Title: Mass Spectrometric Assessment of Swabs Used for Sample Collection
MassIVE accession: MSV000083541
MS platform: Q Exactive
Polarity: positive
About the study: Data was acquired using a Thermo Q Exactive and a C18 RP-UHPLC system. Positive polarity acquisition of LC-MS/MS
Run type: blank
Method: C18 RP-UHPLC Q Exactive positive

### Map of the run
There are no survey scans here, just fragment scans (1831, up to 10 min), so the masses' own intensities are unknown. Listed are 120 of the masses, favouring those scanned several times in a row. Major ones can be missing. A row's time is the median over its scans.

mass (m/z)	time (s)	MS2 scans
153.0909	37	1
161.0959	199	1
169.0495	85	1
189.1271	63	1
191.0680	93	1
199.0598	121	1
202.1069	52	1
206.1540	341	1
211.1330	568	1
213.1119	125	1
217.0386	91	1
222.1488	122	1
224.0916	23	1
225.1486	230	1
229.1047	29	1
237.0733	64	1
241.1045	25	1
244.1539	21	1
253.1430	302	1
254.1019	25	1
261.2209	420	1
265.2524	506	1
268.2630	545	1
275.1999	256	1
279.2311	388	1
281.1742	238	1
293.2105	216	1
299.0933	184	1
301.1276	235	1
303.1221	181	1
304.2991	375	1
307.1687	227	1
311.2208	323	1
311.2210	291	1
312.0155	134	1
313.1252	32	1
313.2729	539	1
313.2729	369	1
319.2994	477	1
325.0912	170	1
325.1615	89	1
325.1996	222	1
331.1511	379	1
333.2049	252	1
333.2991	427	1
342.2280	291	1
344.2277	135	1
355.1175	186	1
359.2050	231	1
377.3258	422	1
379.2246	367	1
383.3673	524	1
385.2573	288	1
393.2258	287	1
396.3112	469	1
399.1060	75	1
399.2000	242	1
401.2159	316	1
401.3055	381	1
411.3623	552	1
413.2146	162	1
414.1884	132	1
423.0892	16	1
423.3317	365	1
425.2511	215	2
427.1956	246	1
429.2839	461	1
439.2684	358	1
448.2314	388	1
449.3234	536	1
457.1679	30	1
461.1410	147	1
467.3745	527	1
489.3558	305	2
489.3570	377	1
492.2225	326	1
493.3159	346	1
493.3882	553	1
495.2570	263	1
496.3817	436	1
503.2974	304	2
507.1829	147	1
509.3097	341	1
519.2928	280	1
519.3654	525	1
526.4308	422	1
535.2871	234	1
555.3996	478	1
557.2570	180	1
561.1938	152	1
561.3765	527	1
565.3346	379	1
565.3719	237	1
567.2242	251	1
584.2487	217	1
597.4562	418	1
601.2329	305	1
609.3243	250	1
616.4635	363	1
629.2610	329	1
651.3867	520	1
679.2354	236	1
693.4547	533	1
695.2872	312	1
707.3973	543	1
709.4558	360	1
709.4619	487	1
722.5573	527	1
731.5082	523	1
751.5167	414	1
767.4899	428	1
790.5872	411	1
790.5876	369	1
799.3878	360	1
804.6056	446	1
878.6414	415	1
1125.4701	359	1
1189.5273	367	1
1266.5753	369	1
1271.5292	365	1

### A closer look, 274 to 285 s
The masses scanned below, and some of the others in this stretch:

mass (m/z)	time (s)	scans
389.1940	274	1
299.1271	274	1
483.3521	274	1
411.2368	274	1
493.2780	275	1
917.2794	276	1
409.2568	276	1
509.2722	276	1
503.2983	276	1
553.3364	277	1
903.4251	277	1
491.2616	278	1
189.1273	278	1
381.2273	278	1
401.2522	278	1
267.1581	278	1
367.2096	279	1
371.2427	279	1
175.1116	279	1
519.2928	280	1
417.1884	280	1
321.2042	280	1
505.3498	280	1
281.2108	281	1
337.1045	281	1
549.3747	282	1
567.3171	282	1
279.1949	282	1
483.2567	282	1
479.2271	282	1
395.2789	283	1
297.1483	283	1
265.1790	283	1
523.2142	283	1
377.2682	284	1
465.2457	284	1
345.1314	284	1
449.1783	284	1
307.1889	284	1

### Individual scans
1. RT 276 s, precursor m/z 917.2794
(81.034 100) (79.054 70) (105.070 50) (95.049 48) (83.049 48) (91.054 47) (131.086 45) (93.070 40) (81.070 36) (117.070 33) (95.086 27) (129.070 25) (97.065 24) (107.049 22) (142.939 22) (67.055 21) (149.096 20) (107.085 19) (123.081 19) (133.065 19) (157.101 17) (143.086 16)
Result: Low-mass fragments fit 105.070 C8H9+, 95.049 C6H7O+, 83.049 C5H7O+, 81.034 C5H5O+, 79.054 C6H7+.

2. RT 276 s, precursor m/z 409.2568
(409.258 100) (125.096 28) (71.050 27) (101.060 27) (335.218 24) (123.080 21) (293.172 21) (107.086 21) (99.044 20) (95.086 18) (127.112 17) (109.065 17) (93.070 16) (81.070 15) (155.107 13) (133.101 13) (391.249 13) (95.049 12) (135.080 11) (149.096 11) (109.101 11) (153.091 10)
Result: Best ion formula, uncertain: C23H37O6+. Another ion of the same compound would help confirm this.

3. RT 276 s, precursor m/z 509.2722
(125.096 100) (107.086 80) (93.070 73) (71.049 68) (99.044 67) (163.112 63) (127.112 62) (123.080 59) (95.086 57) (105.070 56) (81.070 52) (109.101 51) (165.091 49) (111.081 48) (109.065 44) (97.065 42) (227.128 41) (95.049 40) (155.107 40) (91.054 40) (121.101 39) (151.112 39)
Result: Best ion formula, uncertain: C22H41N2O11+. Another ion of the same compound would help confirm this.

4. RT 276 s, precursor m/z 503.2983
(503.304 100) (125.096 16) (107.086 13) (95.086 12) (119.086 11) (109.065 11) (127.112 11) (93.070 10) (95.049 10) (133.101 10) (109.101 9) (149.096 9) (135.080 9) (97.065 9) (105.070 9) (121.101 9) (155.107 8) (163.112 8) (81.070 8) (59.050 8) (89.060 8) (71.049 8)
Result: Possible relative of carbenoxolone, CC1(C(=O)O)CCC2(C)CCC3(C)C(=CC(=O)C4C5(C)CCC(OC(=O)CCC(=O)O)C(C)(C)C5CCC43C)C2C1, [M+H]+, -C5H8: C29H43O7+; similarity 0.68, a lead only. Ranked ion formulas (unconfirmed): C29H43O7+ 0.30. Low-mass fragments fit 127.112 C8H15O+, 119.086 C9H11+, 109.065 C7H9O+, 107.086 C8H11+, 95.086 C7H11+.

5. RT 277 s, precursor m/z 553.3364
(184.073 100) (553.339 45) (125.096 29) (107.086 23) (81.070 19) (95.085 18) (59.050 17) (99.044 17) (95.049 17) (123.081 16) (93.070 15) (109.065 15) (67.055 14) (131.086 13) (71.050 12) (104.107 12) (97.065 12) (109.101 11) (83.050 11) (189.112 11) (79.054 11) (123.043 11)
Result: Low-mass fragments fit 107.086 C8H11+, 99.044 C5H7O2+, 95.085 C7H11+, 81.070 C6H9+, 59.050 C3H7O+.

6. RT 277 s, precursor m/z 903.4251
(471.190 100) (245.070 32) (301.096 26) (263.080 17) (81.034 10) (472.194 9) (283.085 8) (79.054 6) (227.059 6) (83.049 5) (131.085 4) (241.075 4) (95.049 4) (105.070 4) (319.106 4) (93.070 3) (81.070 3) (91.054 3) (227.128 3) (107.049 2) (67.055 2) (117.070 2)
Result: Low-mass fragments fit 83.049 C5H7O+, 81.034 C5H5O+, 79.054 C6H7+.

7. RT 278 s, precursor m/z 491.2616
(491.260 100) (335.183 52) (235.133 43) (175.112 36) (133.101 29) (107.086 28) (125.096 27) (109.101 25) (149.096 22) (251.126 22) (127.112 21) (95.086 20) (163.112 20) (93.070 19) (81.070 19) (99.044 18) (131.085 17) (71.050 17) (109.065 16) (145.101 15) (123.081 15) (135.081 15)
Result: Ranked ion formulas (unconfirmed): C25H40NaO8+ 0.22. Low-mass fragments fit 149.096 C10H13O+, 127.112 C8H15O+, 109.101 C8H13+, 107.086 C8H11+, 95.086 C7H11+.

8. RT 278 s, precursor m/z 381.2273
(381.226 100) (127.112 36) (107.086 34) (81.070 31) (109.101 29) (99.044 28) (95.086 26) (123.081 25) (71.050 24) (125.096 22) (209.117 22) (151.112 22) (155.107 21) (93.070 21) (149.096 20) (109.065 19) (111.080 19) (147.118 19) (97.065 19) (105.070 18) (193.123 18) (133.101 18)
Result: Best ion formula, uncertain: C21H33O6+.

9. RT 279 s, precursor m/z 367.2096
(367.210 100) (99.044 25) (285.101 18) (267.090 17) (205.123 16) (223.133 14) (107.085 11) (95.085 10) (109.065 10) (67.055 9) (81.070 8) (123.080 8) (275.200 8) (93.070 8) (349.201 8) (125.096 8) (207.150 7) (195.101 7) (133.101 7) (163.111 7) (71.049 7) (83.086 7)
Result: Best ion formula, uncertain: C20H31O6+. This scan alone may not settle the call.

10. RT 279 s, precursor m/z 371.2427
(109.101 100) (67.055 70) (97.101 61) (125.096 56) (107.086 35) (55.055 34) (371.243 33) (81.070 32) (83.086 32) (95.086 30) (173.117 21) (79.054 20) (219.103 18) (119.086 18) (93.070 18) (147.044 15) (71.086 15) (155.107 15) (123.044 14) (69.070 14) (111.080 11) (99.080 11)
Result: Likely formula C20H34O6 ([M+H]+, ion C20H35O6+).

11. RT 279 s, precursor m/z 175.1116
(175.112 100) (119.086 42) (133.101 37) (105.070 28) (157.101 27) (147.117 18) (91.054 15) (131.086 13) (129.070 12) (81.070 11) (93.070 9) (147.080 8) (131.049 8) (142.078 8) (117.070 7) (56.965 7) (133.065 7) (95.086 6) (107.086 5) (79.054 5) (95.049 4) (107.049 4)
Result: Ion formula C12H15O+; adduct and structure open.

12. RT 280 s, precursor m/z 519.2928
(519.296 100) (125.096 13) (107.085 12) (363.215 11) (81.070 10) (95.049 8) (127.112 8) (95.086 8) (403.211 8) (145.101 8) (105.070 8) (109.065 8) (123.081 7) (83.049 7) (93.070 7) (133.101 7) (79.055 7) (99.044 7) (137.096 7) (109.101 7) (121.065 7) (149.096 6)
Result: Likely formula C27H44O8 ([M+Na]+, ion C27H44NaO8+). This scan alone may not settle the call.
Candidates for C27H44O8 [M+Na]+, with the chance of each:
0.05 muristerone a, CC(C)CCC(O)C(C)(O)C1CCC2(O)C3=CC(=O)C4(O)CC(O)C(O)CC4(C)C3C(O)CC12C
0.05 CC(C)(O)CCC(O)C(C)(O)C1CCC2(O)C3=CC(=O)C4(O)CC(O)C(O)CC4(C)C3CCC12C
0.04 Turkesterone, CC(C)(O)CCC(O)C(C)(O)C1CCC2(O)C3=CC(=O)C4CC(O)C(O)CC4(C)C3C(O)CC12C
0.86 not listed

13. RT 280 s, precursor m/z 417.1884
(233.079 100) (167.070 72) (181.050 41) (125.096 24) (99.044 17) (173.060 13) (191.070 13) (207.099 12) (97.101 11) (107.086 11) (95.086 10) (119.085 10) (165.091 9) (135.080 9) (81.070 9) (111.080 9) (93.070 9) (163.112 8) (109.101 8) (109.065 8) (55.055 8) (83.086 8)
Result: Ranked ion formulas (unconfirmed): C21H30NaO7+ 0.24. Low-mass fragments fit 119.085 C9H11+, 107.086 C8H11+, 99.044 C5H7O2+, 97.101 C7H13+, 95.086 C7H11+.

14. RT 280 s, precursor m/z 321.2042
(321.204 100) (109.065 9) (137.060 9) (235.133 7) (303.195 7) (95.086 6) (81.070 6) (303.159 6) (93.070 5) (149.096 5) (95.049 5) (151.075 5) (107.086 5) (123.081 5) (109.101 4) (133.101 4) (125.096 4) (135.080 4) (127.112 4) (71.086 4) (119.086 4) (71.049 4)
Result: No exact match. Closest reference: FA 18:3;O2 ([M+H-H2O]+ 293.2111), shifted by +27.9949 (+CO). That gives C19H29O4+. The formula is firmer than the structure.

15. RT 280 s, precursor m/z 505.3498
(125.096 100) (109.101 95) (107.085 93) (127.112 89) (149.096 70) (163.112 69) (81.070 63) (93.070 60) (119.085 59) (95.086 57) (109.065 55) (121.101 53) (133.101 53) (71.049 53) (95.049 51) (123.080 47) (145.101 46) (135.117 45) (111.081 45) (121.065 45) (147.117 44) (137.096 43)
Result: Best ion formula, uncertain: C30H49O6+. This scan alone may not settle the call.

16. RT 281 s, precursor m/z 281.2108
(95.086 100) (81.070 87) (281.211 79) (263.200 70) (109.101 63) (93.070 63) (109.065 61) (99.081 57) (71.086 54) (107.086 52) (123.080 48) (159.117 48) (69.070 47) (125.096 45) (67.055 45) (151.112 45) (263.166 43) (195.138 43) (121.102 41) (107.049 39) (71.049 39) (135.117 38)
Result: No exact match. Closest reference: FA 18:3;O2 ([M+H-H2O]+ 293.2111), shifted by -12.0000 (-C). Ion formula C17H29O3+. The scaffold is a hypothesis.

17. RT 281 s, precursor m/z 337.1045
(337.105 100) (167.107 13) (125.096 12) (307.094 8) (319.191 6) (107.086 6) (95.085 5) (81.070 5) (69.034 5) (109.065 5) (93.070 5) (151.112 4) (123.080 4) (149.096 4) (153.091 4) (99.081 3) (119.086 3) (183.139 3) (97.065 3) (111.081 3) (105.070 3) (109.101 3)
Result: Best ion formula, uncertain: C18H18NaO5+. This scan alone may not settle the call.

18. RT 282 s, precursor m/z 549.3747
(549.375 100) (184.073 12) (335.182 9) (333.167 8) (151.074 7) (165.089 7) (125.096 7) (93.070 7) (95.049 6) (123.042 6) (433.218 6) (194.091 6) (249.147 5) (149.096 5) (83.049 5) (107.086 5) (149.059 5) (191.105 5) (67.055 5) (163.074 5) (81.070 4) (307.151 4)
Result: Low-mass fragments fit 149.096 C10H13O+, 107.086 C8H11+, 95.049 C6H7O+, 93.070 C7H9+, 83.049 C5H7O+.

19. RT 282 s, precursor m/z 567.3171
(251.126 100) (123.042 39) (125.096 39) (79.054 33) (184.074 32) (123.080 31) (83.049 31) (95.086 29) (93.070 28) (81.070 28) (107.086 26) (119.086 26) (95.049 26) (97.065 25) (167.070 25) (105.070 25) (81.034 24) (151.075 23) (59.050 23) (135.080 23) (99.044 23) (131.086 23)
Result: Low-mass fragments fit 95.086 C7H11+, 93.070 C7H9+, 83.049 C5H7O+, 81.070 C6H9+, 79.054 C6H7+.

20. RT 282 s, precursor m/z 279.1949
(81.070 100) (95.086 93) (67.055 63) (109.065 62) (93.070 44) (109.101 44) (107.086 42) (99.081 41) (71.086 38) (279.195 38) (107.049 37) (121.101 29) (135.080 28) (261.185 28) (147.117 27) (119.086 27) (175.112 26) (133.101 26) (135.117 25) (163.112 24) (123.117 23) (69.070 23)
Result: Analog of FA 18:3;O; mass difference -16.0313, -CH4. That gives C17H26O3 ([M+H]+). Treat the relationship as a lead only.

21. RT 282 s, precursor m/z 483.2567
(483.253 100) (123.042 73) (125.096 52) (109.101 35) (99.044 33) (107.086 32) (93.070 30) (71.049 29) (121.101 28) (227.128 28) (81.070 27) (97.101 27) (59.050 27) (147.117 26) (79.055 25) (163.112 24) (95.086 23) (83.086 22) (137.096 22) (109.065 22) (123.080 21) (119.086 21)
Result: Ranked ion formulas (unconfirmed): C23H40NaO9+ 0.14. Low-mass fragments fit 109.101 C8H13+, 107.086 C8H11+, 99.044 C5H7O2+, 93.070 C7H9+, 71.049 C4H7O+.

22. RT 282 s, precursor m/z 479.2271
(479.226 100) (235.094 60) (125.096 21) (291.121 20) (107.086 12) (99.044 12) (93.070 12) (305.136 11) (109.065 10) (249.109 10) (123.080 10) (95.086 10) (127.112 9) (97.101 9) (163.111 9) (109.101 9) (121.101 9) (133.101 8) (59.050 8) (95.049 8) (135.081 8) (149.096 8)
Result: Likely formula C23H36O9 ([M+Na]+, ion C23H36NaO9+).

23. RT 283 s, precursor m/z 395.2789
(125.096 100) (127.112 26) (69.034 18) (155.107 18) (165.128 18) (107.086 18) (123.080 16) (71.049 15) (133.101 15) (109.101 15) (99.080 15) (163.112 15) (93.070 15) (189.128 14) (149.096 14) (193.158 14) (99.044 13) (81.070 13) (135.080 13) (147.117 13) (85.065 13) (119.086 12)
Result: Ion formula C23H39O5+; adduct and structure open.

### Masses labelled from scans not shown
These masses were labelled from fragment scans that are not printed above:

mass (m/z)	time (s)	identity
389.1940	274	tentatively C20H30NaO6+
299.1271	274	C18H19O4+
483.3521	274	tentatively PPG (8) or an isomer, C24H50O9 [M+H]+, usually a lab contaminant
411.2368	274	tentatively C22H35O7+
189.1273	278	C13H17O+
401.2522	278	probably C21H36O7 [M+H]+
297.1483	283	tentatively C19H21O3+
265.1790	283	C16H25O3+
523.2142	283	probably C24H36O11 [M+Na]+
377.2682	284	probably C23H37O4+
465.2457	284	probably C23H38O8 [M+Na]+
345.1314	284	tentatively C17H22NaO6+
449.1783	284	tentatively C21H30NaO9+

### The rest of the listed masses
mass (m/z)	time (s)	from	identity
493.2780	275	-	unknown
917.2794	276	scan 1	unknown
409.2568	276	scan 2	tentatively C23H37O6+
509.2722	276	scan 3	tentatively C22H41N2O11+
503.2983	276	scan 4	unknown
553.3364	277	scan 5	unknown
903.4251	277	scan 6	unknown
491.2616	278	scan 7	unknown
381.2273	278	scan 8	tentatively C21H33O6+
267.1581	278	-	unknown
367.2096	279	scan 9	tentatively C20H31O6+
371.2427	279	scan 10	probably C20H34O6 [M+H]+
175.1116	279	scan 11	C12H15O+
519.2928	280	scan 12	probably C27H44O8 [M+Na]+
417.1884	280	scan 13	unknown
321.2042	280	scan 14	C19H29O4+
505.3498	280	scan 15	tentatively C30H49O6+
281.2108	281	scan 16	C17H29O3+
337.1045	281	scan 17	tentatively C18H18NaO5+
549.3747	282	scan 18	unknown
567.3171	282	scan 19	unknown
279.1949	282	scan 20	probably C17H26O3 [M+H]+
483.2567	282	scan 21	unknown
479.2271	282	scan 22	probably C23H36O9 [M+Na]+
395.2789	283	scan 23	C23H39O5+
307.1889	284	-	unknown